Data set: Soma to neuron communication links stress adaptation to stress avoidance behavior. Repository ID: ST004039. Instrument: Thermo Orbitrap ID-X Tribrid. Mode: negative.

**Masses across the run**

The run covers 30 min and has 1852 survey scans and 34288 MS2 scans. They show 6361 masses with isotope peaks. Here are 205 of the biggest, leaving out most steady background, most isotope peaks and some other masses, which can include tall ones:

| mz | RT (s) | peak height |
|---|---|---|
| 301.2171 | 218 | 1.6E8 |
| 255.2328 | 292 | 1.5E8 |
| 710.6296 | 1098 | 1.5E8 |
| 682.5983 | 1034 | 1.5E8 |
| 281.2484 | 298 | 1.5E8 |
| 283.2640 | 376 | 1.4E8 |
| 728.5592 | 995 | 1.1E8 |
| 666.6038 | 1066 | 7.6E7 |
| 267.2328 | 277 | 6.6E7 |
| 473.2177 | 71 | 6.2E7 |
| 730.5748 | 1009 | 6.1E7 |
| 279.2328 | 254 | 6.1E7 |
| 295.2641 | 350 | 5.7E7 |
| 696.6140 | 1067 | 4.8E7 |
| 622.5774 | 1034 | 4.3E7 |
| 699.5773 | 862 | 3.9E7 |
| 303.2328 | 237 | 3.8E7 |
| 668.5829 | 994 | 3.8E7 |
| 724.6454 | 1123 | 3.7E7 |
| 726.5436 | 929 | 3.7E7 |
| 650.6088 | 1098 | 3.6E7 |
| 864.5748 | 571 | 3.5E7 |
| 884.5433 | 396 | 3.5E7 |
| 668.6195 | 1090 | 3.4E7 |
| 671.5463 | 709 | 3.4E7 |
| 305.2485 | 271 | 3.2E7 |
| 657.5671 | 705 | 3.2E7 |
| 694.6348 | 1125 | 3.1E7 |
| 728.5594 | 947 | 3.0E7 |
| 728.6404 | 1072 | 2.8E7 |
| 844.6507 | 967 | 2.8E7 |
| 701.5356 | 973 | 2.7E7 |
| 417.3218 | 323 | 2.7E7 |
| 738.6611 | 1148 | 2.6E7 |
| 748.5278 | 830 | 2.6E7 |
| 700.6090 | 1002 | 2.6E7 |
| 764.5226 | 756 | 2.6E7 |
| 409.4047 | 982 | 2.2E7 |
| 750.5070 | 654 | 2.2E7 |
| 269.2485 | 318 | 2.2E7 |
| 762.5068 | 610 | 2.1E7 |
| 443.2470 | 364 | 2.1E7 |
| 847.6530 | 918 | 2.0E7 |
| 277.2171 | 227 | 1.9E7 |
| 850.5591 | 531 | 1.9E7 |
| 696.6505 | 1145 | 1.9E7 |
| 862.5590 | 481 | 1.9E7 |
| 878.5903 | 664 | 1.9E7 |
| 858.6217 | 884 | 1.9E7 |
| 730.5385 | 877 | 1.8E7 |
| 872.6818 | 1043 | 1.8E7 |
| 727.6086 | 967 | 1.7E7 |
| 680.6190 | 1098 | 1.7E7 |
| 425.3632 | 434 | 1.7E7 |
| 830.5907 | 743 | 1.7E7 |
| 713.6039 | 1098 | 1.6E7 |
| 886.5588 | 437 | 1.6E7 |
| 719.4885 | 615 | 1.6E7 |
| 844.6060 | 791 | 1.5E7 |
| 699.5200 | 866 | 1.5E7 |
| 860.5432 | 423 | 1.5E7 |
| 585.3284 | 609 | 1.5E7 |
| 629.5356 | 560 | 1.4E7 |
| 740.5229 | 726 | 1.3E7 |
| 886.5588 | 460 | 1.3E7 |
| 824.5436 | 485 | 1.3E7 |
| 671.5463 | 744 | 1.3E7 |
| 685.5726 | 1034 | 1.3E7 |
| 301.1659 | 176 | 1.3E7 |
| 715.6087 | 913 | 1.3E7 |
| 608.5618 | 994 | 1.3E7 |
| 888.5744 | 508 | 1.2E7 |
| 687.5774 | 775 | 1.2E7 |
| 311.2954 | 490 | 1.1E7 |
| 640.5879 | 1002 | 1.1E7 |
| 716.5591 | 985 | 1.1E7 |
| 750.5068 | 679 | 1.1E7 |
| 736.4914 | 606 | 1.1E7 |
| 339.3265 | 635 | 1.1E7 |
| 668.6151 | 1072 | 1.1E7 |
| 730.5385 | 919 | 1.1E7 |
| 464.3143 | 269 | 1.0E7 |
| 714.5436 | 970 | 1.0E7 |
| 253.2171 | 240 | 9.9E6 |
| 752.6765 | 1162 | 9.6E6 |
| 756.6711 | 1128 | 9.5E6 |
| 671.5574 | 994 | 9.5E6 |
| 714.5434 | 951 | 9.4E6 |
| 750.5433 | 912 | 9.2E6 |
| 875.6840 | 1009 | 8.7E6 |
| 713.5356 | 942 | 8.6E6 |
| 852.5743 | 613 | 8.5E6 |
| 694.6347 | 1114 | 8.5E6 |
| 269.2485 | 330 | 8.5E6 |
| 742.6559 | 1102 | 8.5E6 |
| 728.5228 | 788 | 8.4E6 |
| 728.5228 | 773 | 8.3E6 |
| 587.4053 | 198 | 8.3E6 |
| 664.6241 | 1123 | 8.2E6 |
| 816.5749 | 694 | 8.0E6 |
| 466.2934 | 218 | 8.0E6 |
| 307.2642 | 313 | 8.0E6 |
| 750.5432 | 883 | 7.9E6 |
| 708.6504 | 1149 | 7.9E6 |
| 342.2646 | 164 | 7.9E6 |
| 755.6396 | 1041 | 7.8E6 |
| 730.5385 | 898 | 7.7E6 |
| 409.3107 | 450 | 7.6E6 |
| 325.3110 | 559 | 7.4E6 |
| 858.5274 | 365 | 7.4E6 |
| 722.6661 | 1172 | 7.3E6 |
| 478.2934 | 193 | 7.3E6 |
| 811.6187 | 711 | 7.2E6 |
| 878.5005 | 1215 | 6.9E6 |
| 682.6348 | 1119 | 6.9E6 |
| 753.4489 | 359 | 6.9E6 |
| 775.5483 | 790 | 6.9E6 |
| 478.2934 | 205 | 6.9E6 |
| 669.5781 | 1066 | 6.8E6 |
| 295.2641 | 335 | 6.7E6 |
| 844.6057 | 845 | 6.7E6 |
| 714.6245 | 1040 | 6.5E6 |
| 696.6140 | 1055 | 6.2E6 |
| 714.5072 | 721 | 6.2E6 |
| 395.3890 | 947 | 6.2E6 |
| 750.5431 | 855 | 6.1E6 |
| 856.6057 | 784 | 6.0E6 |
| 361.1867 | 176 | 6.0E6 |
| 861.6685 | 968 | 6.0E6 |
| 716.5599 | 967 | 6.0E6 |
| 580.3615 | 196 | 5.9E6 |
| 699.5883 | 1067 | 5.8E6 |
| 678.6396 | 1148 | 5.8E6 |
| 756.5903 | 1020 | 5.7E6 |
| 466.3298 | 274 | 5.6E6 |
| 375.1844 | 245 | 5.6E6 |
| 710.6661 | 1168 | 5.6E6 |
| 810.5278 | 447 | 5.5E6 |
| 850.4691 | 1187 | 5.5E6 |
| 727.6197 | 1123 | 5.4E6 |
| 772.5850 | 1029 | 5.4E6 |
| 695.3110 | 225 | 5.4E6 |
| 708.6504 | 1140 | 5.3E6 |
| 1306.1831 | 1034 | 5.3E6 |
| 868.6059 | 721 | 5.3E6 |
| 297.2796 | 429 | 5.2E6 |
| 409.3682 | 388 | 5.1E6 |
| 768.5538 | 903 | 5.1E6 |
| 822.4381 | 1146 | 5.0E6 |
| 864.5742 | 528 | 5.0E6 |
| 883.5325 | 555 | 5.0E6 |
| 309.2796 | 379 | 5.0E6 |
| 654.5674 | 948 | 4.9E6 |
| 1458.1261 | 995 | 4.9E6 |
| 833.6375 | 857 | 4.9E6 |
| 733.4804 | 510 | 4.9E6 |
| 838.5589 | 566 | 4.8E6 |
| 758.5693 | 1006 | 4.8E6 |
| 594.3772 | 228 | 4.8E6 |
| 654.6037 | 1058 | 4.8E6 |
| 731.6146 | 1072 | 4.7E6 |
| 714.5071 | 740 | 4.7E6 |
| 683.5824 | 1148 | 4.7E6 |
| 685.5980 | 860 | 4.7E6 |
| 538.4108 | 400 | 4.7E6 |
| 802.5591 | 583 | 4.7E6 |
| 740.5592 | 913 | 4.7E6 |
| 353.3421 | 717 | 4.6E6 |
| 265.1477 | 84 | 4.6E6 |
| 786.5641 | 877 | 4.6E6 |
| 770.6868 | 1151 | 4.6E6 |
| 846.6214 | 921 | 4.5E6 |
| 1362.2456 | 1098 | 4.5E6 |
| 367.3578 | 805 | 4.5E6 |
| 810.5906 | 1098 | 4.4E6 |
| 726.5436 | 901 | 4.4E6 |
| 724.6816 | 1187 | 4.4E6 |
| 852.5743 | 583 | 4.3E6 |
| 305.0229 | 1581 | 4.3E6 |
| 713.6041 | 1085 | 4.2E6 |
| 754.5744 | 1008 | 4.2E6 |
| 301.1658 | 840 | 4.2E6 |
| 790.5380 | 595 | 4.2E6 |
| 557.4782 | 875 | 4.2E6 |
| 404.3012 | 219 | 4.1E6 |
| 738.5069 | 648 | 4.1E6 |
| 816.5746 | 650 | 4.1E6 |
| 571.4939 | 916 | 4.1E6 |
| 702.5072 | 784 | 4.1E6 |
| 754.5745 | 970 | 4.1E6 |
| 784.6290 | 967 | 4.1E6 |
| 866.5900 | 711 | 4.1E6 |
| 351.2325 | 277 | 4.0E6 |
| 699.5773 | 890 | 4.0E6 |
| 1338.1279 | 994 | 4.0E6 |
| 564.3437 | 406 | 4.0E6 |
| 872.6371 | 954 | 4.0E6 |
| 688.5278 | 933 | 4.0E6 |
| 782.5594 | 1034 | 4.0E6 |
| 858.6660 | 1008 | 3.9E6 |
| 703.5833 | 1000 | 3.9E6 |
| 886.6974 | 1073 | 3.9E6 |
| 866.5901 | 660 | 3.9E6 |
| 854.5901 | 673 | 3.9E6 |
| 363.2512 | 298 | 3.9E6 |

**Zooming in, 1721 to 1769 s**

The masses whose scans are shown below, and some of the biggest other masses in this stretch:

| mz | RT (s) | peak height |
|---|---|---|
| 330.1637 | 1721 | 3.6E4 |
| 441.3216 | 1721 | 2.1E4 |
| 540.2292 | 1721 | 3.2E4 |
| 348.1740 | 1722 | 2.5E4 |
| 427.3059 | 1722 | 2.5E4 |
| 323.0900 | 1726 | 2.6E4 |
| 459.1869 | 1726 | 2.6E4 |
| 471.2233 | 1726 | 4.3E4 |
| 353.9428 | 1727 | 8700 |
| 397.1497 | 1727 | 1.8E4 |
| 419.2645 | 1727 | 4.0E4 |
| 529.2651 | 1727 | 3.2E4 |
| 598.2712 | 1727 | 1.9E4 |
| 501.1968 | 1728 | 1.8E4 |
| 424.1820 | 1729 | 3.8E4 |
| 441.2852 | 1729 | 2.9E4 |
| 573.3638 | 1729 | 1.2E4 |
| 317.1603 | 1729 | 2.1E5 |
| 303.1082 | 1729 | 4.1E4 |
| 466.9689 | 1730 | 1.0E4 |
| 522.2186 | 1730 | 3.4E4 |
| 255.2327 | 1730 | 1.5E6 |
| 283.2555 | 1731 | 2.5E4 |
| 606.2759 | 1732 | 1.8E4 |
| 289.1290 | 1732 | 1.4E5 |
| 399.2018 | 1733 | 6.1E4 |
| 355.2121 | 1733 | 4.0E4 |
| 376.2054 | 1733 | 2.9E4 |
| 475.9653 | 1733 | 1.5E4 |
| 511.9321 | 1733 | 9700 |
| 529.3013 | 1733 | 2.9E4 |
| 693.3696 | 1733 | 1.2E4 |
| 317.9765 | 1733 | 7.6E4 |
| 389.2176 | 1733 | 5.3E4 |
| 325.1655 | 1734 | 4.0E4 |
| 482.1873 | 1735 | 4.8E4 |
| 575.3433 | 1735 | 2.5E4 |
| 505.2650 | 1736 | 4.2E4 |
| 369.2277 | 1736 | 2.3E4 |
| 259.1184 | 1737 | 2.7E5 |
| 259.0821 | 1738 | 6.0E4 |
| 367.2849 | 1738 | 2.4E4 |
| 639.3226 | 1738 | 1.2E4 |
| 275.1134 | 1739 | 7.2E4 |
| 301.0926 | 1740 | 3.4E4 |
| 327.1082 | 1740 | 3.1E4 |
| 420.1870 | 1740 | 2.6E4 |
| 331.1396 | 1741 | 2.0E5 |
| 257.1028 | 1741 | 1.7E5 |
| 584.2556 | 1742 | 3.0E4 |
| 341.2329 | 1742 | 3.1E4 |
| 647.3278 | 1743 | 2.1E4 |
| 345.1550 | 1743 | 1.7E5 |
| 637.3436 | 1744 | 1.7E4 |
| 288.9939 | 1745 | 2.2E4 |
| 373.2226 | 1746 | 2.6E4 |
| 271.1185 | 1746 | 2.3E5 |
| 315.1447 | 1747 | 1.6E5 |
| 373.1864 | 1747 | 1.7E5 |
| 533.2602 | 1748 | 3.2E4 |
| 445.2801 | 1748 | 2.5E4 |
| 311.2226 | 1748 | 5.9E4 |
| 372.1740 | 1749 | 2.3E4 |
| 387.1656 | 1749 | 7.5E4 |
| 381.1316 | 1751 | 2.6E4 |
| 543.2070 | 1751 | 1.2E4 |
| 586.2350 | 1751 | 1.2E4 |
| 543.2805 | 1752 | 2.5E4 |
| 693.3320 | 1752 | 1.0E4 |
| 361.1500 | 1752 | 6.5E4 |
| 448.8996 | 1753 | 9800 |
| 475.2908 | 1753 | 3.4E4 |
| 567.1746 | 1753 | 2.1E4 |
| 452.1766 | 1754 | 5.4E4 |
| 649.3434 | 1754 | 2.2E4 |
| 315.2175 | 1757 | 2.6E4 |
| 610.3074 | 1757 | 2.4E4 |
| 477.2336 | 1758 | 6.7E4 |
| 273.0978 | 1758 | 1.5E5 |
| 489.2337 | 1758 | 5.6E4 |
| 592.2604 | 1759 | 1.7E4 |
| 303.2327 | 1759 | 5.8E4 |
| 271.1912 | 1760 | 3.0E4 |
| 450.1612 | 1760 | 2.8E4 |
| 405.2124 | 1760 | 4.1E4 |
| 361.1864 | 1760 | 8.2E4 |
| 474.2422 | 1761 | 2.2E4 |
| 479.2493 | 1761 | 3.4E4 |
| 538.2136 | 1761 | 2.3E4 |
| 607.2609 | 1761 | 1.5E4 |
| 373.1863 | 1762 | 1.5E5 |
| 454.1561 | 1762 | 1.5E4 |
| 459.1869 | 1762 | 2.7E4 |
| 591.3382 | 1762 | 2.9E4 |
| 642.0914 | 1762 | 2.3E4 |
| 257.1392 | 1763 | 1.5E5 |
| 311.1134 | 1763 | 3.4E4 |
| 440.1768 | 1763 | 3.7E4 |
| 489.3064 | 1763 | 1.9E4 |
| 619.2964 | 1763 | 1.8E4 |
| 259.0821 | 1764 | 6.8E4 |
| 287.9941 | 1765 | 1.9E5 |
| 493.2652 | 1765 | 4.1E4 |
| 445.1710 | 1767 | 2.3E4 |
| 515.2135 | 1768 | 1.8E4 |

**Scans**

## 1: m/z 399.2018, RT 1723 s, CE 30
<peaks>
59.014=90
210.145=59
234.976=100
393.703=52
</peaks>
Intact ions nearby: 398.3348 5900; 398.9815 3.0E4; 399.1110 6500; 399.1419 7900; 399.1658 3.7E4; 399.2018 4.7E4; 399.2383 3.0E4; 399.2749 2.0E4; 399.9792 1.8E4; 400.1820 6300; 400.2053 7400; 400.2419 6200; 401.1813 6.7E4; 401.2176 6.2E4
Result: Ion formula probably C20H31O8-. This scan alone may not settle the call. Some main peaks are unassigned, so the spectrum may be mixed. The spectrum may be mixed.

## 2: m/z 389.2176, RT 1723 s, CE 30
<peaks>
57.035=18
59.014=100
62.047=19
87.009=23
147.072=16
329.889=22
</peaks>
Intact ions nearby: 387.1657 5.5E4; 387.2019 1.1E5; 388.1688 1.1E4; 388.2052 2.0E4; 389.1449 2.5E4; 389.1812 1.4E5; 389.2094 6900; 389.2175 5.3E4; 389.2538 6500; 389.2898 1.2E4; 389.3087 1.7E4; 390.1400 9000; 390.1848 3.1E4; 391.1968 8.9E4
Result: Ion formula C19H33O8-; adduct and structure open.
Peak assignments: 57.035 C3H5O-; 59.014 C2H3O2-; 87.009 C3H3O3-

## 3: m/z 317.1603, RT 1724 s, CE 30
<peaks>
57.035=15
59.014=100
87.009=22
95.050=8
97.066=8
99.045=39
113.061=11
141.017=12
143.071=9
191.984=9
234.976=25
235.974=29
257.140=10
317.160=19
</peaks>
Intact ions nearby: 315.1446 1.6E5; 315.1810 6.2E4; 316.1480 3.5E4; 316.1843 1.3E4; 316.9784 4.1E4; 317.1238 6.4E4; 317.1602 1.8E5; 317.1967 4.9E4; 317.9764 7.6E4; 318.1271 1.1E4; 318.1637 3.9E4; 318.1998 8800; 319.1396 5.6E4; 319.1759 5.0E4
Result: Ion formula probably C15H25O7-.
Peak assignments: 57.035 C3H5O-; 59.014 C2H3O2-; 87.009 C3H3O3-; 95.050 C6H7O-; 97.066 C6H9O-; 99.045 C5H7O2-; 113.061 C6H9O2-; 143.071 C7H11O3-; 257.140 C13H21O5-; 317.160 C15H25O7- precursor

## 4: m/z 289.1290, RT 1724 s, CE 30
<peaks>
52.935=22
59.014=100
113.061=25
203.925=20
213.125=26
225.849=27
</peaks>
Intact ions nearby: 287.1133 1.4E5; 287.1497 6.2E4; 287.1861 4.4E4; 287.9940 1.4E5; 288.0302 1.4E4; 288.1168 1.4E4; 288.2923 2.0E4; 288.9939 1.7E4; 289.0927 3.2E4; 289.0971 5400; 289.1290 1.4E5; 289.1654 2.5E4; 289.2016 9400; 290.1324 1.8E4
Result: Ion formula probably C13H21O7-. This scan alone may not settle the call.
Peak assignments: 59.014 C2H3O2-; 113.061 C6H9O2-

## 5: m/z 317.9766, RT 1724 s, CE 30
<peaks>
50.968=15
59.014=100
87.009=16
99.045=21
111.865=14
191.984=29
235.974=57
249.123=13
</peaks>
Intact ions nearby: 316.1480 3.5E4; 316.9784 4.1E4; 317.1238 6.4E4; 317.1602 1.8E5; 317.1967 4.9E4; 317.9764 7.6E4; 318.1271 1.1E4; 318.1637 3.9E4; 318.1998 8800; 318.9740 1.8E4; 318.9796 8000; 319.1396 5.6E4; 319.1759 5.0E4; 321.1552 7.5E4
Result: Reads as salt cluster ion (C6H11NO8PNaK-). This scan alone may not settle the call. The spectrum may be mixed.

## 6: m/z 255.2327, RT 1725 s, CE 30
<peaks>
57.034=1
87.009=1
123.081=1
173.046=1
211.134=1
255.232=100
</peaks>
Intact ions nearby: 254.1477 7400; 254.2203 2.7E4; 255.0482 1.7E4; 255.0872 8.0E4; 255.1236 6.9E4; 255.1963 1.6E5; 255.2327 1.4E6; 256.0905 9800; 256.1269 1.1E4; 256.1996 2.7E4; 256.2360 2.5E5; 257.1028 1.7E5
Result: Ion formula probably C16H31O2-. This scan alone may not settle the call.

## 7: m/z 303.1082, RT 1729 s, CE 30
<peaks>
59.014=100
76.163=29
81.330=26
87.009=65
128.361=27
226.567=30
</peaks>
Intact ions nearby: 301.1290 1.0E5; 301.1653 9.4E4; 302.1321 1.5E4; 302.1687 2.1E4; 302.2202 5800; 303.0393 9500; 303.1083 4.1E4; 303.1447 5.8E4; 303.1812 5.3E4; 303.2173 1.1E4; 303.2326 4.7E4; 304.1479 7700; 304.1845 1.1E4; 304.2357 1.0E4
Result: Ion formula C13H19O8-; adduct and structure open. The spectrum may be mixed.
Peak assignments: 59.014 C2H3O2-; 87.009 C3H3O3-

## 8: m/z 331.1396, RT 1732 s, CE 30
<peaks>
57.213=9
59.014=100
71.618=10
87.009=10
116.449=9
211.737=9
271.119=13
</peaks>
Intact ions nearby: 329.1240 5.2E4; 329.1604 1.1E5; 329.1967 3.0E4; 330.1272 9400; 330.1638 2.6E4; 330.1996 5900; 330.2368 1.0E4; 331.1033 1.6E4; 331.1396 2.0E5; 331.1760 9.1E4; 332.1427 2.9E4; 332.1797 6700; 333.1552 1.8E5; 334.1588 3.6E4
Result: Ion formula C15H23O8-; adduct and structure open.
Peak assignments: 59.014 C2H3O2-; 87.009 C3H3O3-; 271.119 C13H19O6-

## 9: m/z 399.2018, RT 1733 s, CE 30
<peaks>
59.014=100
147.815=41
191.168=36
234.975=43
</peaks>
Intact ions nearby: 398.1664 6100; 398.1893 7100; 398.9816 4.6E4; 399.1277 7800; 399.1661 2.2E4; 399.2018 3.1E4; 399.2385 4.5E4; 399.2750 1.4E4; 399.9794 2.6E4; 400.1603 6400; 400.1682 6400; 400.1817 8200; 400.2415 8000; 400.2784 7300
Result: Ion formula probably C20H31O8-. Some main peaks are unassigned, so the spectrum may be mixed. The spectrum may be mixed.

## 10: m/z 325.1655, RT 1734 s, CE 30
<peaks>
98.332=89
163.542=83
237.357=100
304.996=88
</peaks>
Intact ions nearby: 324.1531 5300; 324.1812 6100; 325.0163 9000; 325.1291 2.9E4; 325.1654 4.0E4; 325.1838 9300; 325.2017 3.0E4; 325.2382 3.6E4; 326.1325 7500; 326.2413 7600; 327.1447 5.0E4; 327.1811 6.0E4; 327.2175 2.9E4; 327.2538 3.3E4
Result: Ion formula probably C17H25O6-. This ion alone may not settle the call. Some main peaks are unassigned, so the spectrum may be mixed. The spectrum may be mixed.

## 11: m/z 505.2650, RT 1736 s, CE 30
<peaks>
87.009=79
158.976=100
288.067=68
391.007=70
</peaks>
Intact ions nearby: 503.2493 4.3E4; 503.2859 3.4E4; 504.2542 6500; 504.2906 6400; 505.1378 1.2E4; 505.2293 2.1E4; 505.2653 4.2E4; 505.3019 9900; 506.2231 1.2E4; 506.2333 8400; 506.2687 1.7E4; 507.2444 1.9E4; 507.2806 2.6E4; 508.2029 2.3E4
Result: Ion formula probably C24H41O11-. This ion alone may not settle the call. Some main peaks are unassigned, so the spectrum may be mixed. The spectrum may be mixed.

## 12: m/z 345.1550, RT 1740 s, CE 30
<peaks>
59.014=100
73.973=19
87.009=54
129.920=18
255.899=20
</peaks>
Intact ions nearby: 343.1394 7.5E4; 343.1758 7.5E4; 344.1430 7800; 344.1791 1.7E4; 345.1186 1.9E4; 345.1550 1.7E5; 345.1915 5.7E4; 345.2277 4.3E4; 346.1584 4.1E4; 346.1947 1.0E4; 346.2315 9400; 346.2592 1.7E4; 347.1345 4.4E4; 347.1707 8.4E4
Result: Ion formula C16H25O8-; adduct and structure open.
Peak assignments: 59.014 C2H3O2-; 87.009 C3H3O3-

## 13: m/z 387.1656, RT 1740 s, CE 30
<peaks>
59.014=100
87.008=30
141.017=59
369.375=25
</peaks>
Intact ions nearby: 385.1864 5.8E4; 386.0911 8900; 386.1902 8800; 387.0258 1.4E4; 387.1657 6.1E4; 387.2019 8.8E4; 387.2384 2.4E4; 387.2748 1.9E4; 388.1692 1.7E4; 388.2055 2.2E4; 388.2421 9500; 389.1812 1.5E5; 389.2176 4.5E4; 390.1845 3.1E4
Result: Ion formula C18H27O9-; adduct and structure open.
Peak assignments: 59.014 C2H3O2-; 87.008 C3H3O3-

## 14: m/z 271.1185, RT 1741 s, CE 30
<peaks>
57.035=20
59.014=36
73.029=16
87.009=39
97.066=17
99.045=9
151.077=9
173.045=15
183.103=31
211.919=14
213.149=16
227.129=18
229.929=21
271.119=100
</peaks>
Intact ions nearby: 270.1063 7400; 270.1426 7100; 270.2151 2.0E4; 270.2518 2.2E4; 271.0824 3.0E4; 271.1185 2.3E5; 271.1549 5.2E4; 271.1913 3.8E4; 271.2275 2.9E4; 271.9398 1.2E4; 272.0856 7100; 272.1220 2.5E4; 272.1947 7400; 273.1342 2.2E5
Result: Ion formula C13H19O6-; adduct and structure open.
Peak assignments: 57.035 C3H5O-; 59.014 C2H3O2-; 73.029 C3H5O2-; 87.009 C3H3O3-; 97.066 C6H9O-; 99.045 C5H7O2-; 151.077 C9H11O2-; 173.045 C7H9O5-; 183.103 C10H15O3-; 227.129 C12H19O4-; 271.119 C13H19O6- precursor

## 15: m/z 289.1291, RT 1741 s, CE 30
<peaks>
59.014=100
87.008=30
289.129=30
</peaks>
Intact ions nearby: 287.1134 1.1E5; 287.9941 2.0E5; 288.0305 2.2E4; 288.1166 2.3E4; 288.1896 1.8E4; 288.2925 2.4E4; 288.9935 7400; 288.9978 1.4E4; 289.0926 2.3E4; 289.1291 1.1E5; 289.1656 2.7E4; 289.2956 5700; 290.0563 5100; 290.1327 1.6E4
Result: Ion formula C13H21O7-; adduct and structure open.
Peak assignments: 59.014 C2H3O2-; 87.008 C3H3O3-; 289.129 C13H21O7- precursor

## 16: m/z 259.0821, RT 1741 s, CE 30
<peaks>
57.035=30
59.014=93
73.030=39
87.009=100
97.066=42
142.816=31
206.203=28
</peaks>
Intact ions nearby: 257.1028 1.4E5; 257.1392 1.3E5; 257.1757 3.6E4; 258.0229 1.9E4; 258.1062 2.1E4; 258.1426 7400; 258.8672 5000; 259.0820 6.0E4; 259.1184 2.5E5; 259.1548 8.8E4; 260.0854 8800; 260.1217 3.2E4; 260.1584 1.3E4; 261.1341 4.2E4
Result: Ion formula C11H15O7-; adduct and structure open.
Peak assignments: 57.035 C3H5O-; 59.014 C2H3O2-; 73.030 C3H5O2-; 87.009 C3H3O3-; 97.066 C6H9O-

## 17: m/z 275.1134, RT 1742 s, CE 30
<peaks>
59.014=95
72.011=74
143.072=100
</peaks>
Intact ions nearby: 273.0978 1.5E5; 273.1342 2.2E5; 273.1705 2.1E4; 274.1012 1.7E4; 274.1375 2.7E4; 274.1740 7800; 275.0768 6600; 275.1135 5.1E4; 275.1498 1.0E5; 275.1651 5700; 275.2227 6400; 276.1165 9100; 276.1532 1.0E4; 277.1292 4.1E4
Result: Ion formula C12H19O7-; adduct and structure open.
Peak assignments: 59.014 C2H3O2-; 143.072 C7H11O3-

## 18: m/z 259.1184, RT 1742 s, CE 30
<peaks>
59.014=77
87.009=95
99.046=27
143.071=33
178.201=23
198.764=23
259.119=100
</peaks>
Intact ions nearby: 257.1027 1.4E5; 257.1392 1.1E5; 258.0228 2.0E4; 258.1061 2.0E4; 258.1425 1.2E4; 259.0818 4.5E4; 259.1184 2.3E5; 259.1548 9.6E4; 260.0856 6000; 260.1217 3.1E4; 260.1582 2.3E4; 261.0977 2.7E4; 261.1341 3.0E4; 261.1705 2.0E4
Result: Ion formula C12H19O6-; adduct and structure open.
Peak assignments: 59.014 C2H3O2-; 87.009 C3H3O3-; 99.046 C5H7O2-; 143.071 C7H11O3-; 259.119 C12H19O6- precursor

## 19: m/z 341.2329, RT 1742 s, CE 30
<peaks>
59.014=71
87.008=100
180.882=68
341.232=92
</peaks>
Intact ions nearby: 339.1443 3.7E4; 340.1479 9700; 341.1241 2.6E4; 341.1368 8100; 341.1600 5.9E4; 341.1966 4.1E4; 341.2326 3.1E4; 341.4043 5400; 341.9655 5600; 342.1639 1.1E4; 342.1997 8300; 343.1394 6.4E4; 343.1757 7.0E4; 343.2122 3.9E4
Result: Ion formula C19H33O5-; adduct and structure open.
Peak assignments: 59.014 C2H3O2-; 87.008 C3H3O3-; 341.232 C19H33O5- precursor

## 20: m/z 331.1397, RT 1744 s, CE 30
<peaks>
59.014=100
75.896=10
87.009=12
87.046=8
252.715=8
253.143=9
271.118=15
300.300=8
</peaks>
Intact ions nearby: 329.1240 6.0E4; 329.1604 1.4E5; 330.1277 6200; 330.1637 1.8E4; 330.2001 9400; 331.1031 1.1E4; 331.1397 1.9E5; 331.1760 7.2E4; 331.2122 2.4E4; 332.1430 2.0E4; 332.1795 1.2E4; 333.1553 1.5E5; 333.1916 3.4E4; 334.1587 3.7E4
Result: Ion formula C15H23O8-; adduct and structure open.
Peak assignments: 59.014 C2H3O2-; 87.009 C3H3O3-; 87.046 C4H7O2-; 271.118 C13H19O6-

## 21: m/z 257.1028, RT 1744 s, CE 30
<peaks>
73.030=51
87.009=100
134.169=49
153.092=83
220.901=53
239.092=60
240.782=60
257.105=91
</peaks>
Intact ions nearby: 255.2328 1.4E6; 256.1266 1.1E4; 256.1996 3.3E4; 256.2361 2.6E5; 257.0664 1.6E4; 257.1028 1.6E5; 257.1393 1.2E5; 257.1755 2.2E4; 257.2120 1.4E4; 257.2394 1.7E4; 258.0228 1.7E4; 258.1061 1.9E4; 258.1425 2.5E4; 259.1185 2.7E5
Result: Ion formula C12H17O6-; adduct and structure open.
Peak assignments: 73.030 C3H5O2-; 87.009 C3H3O3-; 153.092 C9H13O2-; 239.092 C12H15O5-; 257.105 C12H17O6- precursor

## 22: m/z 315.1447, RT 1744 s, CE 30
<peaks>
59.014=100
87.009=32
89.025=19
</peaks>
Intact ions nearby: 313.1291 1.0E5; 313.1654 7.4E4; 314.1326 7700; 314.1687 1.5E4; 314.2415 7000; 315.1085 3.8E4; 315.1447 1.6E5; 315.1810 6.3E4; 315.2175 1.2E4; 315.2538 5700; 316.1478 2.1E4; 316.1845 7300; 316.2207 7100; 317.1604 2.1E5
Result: Ion formula C15H23O7-; adduct and structure open.
Peak assignments: 59.014 C2H3O2-; 87.009 C3H3O3-; 89.025 C3H5O3-

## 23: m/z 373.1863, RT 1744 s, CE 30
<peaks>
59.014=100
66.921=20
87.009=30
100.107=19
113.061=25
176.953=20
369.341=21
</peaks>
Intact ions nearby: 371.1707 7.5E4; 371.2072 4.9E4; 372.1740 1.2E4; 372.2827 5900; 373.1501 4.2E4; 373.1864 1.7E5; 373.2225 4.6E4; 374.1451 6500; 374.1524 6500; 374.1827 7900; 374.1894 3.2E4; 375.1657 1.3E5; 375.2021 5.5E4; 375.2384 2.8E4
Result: Ion formula C18H29O8-; adduct and structure open.
Peak assignments: 59.014 C2H3O2-; 87.009 C3H3O3-; 113.061 C6H9O2-

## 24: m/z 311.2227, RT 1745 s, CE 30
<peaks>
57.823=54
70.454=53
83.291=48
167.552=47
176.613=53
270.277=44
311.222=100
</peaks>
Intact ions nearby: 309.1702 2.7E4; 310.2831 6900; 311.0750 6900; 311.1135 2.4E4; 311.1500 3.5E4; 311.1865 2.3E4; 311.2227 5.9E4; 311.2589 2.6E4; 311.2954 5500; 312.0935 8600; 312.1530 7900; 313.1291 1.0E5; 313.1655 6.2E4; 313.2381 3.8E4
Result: Ion formula probably C18H31O4-. This scan alone may not settle the call. Some main peaks are unassigned, so the spectrum may be mixed. The spectrum may be mixed.

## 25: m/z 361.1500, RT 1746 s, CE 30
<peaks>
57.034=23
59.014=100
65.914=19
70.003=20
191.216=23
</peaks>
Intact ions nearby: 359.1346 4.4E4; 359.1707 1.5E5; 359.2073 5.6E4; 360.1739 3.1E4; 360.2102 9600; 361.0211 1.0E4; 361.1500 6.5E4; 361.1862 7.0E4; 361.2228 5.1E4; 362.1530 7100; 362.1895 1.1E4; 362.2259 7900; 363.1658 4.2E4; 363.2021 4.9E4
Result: Ion formula probably C16H25O9-. The spectrum may be mixed.
Peak assignments: 57.034 C3H5O-; 59.014 C2H3O2-

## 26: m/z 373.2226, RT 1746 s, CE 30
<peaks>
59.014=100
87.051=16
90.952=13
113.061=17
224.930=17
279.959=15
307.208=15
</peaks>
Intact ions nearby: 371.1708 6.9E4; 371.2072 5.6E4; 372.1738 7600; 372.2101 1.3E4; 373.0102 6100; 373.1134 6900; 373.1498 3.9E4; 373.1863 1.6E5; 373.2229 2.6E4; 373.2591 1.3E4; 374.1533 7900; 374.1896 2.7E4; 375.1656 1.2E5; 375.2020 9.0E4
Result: Ion formula probably C19H33O7-. The spectrum may be mixed.
Peak assignments: 59.014 C2H3O2-; 113.061 C6H9O2-

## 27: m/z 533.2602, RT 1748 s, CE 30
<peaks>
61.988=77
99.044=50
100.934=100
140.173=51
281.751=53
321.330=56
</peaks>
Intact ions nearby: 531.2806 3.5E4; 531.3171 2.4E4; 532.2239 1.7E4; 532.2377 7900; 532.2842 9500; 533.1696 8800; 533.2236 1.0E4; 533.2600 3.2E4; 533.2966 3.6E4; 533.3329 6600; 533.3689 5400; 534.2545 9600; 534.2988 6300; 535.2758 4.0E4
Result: Ion formula probably C25H41O12-. This ion alone may not settle the call. Some main peaks are unassigned, so the spectrum may be mixed. The spectrum may be mixed.

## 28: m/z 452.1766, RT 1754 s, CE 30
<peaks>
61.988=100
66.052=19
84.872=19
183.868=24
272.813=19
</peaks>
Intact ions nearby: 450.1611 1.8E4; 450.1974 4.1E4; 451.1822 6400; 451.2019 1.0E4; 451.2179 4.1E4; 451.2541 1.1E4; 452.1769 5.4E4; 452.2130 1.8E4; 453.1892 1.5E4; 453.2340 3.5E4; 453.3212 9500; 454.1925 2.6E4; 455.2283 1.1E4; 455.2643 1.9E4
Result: Formula candidates: C18H30NO12- 0.13.

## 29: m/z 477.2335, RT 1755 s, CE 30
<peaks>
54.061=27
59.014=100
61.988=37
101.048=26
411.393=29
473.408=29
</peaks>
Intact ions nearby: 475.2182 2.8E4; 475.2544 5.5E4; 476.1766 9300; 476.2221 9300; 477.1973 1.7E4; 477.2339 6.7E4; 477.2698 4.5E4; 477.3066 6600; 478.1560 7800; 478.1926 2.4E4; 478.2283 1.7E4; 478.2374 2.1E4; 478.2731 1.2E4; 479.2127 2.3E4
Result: Ion formula probably C22H37O11-. This scan alone may not settle the call. Some main peaks are unassigned, so the spectrum may be mixed. The spectrum may be mixed.

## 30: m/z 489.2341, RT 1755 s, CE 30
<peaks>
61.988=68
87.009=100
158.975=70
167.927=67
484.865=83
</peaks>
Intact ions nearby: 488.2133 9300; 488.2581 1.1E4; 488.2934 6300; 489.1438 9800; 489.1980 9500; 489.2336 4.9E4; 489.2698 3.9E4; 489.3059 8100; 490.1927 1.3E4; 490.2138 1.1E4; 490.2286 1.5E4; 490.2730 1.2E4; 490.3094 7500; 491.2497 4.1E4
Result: Ion formula probably C23H37O11-. This scan alone may not settle the call. Some main peaks are unassigned, so the spectrum may be mixed. The spectrum may be mixed.

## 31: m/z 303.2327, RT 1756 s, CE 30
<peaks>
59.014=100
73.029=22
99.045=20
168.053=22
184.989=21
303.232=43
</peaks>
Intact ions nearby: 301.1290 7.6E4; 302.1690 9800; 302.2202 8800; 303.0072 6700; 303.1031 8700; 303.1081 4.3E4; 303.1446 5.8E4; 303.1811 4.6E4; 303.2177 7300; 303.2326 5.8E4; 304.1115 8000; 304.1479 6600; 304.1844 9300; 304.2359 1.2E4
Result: Ion C20H31O2-, likely [M-H]- of C20H32O2; structure open. The spectrum may be mixed.
Peak assignments: 59.014 C2H3O2-; 73.029 C3H5O2-; 99.045 C5H7O2-; 303.232 C20H31O2- precursor

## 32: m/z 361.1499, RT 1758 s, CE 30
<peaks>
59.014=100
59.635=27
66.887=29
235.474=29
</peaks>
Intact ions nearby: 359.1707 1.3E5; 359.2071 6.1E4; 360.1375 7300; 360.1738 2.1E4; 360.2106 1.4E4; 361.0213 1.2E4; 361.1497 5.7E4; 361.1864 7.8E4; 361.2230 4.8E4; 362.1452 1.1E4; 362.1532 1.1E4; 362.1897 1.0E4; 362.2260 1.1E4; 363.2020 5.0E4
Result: Ion formula C16H25O9-; adduct and structure open. This scan alone may not settle the call. The spectrum may be mixed.
Peak assignments: 59.014 C2H3O2-

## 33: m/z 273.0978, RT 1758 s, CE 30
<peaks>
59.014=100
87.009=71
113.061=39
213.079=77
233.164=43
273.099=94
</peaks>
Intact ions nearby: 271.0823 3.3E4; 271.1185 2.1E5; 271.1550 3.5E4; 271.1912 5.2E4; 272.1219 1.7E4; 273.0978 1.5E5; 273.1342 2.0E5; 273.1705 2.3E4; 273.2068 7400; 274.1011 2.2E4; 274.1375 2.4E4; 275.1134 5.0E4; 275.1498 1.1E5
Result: Ion formula probably C12H17O7-. The spectrum may be mixed.
Peak assignments: 59.014 C2H3O2-; 87.009 C3H3O3-; 113.061 C6H9O2-; 273.099 C12H17O7- precursor

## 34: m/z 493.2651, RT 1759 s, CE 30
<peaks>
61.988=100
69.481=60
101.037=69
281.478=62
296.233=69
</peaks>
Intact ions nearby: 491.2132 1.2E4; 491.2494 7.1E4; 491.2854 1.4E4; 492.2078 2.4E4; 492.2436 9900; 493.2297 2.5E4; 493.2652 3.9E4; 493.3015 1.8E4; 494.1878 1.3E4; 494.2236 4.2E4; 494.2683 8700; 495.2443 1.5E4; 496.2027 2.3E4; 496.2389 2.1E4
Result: Ion formula probably C23H41O11-. This ion alone may not settle the call. Some main peaks are unassigned, so the spectrum may be mixed. The spectrum may be mixed.

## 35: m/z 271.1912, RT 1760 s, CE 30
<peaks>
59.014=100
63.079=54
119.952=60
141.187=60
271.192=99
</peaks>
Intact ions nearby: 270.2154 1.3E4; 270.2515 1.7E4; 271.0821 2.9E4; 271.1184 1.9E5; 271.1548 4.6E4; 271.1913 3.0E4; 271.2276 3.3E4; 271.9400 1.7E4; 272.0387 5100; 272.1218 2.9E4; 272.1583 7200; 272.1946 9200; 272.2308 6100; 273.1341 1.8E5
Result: Ion formula probably C15H27O4-. The spectrum may be mixed.

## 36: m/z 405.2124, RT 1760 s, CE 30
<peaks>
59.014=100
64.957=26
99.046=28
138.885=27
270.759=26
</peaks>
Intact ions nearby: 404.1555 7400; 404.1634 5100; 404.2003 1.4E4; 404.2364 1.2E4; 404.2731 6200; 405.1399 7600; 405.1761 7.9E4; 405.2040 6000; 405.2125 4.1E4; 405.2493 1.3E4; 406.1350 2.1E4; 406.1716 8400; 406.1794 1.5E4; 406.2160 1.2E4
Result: Ion formula C19H33O9-; adduct and structure open.
Peak assignments: 59.014 C2H3O2-; 99.046 C5H7O2-

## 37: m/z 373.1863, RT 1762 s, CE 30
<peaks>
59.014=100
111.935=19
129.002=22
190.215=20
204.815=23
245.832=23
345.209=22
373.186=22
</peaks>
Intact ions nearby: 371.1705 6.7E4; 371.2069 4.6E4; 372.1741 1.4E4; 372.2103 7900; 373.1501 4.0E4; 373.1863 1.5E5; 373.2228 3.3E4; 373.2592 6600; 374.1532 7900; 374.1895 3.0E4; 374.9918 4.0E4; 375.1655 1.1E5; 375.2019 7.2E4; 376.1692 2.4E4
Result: Ion formula C18H29O8-; adduct and structure open. This scan alone may not settle the call. Some main peaks are unassigned, so the spectrum may be mixed.

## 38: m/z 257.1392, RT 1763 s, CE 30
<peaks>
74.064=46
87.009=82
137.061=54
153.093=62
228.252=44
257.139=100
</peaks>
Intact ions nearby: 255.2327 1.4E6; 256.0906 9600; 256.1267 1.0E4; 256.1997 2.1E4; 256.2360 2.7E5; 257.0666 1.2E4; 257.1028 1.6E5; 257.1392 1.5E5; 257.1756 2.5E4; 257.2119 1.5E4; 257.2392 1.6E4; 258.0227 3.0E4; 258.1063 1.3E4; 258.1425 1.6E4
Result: Ion formula probably C13H21O5-. The spectrum may be mixed.
Peak assignments: 87.009 C3H3O3-; 137.061 C8H9O2-; 153.093 C9H13O2-; 257.139 C13H21O5- precursor

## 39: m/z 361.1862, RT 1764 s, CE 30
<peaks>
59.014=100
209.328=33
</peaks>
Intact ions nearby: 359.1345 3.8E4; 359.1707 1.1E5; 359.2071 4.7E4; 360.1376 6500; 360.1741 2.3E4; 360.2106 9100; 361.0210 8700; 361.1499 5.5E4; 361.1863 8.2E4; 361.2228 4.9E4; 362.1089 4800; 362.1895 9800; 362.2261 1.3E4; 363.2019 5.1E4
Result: Ion formula C17H29O8-; adduct and structure open. This scan alone may not settle the call. The spectrum may be mixed.
Peak assignments: 59.014 C2H3O2-

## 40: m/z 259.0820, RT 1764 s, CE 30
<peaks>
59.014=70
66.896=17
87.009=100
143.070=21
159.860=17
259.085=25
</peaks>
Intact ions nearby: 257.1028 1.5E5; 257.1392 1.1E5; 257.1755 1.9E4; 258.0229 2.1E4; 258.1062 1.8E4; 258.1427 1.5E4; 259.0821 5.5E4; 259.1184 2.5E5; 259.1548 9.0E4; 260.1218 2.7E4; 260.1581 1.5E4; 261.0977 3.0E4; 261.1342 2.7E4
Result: Ion C11H15O7-, likely [M-H]- of C11H16O7; structure open. The spectrum may be mixed.
Chance of each structure for C11H16O7 [M-H]-: CC(=O)C1(O)OC(C)C(O)(C(C)=O)C1(O)C(C)=O: 9%; CC(=O)OC1C(C)OC(O)(C(C)=O)C1(O)C(C)=O: 7%; CC(=O)OC1C(C)OC(O)(C(C)=O)C1OC(C)=O: 3%; other: 81%
Peak assignments: 59.014 C2H3O2-; 87.009 C3H3O3-; 259.085 C11H15O7- precursor

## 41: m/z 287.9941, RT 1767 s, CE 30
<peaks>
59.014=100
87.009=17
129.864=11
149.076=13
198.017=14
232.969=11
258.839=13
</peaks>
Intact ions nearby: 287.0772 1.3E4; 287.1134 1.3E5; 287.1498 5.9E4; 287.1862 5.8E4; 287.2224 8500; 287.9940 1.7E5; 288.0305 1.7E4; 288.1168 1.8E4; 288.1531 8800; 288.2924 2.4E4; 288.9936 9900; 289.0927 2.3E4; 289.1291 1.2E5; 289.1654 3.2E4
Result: No annotation.

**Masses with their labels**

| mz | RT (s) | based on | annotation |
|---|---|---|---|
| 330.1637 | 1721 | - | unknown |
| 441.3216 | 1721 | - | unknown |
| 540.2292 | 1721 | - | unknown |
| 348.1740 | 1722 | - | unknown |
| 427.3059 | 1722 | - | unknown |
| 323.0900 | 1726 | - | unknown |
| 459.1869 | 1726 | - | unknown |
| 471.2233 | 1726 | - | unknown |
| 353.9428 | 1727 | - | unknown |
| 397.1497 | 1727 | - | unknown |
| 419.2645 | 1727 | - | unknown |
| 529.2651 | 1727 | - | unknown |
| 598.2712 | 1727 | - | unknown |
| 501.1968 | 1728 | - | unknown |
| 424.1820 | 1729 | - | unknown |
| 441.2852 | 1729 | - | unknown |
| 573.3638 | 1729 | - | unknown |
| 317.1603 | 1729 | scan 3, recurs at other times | tentatively C15H25O7- (perhaps background, or a peak's tail) |
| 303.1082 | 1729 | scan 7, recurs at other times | C13H19O8- (the spectrum may be mixed) (perhaps background, or a peak's tail) |
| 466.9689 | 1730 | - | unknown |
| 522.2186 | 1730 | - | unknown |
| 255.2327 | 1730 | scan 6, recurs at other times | tentatively C16H31O2- (perhaps background, or a peak's tail) |
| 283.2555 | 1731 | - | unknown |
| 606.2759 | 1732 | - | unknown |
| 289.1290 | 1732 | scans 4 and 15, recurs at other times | tentatively C13H21O7- (perhaps background, or a peak's tail) |
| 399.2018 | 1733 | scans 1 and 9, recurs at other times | tentatively C20H31O8- (the spectrum may be mixed) (perhaps background, or a peak's tail) |
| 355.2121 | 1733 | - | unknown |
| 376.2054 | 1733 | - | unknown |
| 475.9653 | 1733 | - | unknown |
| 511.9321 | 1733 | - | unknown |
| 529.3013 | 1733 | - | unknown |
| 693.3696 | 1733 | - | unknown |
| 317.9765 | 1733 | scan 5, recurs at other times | probably a salt cluster ion (perhaps background, or a peak's tail) |
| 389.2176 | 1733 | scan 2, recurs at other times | C19H33O8- (perhaps background, or a peak's tail) |
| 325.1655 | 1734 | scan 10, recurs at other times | tentatively C17H25O6- (the spectrum may be mixed) (perhaps background, or a peak's tail) |
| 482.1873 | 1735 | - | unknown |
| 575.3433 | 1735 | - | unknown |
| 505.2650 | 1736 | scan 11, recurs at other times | tentatively C24H41O11- (the spectrum may be mixed) (perhaps background, or a peak's tail) |
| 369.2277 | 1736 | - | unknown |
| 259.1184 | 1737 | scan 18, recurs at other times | C12H19O6- (perhaps background, or a peak's tail) |
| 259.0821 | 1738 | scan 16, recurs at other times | C11H15O7- (perhaps background, or a peak's tail) |
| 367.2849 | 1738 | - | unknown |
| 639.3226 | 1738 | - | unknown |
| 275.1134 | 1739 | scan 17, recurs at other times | C12H19O7- (perhaps background, or a peak's tail) |
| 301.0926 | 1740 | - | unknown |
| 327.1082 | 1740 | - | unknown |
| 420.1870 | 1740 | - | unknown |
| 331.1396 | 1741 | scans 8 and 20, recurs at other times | C15H23O8- (perhaps background, or a peak's tail) |
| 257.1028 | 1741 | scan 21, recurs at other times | C12H17O6- (perhaps background, or a peak's tail) |
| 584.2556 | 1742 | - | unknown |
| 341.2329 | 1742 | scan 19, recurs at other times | C19H33O5- (perhaps background, or a peak's tail) |
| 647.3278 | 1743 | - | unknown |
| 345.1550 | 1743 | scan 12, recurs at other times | C16H25O8- (perhaps background, or a peak's tail) |
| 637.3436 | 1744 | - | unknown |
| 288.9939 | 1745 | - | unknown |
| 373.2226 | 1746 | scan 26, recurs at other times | tentatively C19H33O7- (the spectrum may be mixed) (perhaps background, or a peak's tail) |
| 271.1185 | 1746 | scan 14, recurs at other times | C13H19O6- (perhaps background, or a peak's tail) |
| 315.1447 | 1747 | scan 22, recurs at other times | C15H23O7- (perhaps background, or a peak's tail) |
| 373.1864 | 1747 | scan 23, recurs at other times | C18H29O8- (perhaps background, or a peak's tail) |
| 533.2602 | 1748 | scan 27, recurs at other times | tentatively C25H41O12- (the spectrum may be mixed) (perhaps background, or a peak's tail) |
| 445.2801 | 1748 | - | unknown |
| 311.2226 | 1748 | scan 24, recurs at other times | tentatively C18H31O4- (the spectrum may be mixed) (perhaps background, or a peak's tail) |
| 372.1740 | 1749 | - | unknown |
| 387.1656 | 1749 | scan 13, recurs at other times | C18H27O9- (perhaps background, or a peak's tail) |
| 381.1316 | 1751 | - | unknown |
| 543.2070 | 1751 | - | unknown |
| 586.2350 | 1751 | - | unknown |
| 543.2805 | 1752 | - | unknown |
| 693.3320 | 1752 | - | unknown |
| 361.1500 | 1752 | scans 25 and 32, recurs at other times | tentatively C16H25O9- (the spectrum may be mixed) (perhaps background, or a peak's tail) |
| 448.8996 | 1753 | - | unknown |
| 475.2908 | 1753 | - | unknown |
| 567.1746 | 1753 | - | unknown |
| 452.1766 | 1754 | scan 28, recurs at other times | unknown (perhaps background, or a peak's tail) |
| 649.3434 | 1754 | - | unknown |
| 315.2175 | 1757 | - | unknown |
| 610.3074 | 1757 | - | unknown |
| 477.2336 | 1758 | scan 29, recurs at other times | tentatively C22H37O11- (the spectrum may be mixed) (perhaps background, or a peak's tail) |
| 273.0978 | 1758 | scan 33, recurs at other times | tentatively C12H17O7- (the spectrum may be mixed) (perhaps background, or a peak's tail) |
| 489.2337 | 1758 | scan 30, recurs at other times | tentatively C23H37O11- (the spectrum may be mixed) (perhaps background, or a peak's tail) |
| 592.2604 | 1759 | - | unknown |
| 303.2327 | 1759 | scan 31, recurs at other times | probably C20H32O2 [M-H]- (the spectrum may be mixed) (perhaps background, or a peak's tail) |
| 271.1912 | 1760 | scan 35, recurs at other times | tentatively C15H27O4- (the spectrum may be mixed) (perhaps background, or a peak's tail) |
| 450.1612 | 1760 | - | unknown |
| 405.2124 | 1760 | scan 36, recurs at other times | C19H33O9- (perhaps background, or a peak's tail) |
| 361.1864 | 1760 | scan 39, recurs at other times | probably C17H29O8- (the spectrum may be mixed) (perhaps background, or a peak's tail) |
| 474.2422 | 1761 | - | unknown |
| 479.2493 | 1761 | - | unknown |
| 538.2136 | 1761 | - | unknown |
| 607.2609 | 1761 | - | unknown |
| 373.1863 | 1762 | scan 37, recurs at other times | probably C18H29O8- (the spectrum may be mixed) (perhaps background, or a peak's tail) |
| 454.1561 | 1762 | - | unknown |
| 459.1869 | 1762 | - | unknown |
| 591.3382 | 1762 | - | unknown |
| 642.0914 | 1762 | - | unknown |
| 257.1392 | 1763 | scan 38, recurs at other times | tentatively C13H21O5- (the spectrum may be mixed) (perhaps background, or a peak's tail) |
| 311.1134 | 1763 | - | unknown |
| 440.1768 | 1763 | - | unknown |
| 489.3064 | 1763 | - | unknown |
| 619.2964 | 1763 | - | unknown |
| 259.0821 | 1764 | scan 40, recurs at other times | probably C11H16O7 [M-H]- (the spectrum may be mixed) (perhaps background, or a peak's tail) |
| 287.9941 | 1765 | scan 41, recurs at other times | unknown (perhaps background, or a peak's tail) |
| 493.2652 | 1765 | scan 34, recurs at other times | tentatively C23H41O11- (the spectrum may be mixed) (perhaps background, or a peak's tail) |
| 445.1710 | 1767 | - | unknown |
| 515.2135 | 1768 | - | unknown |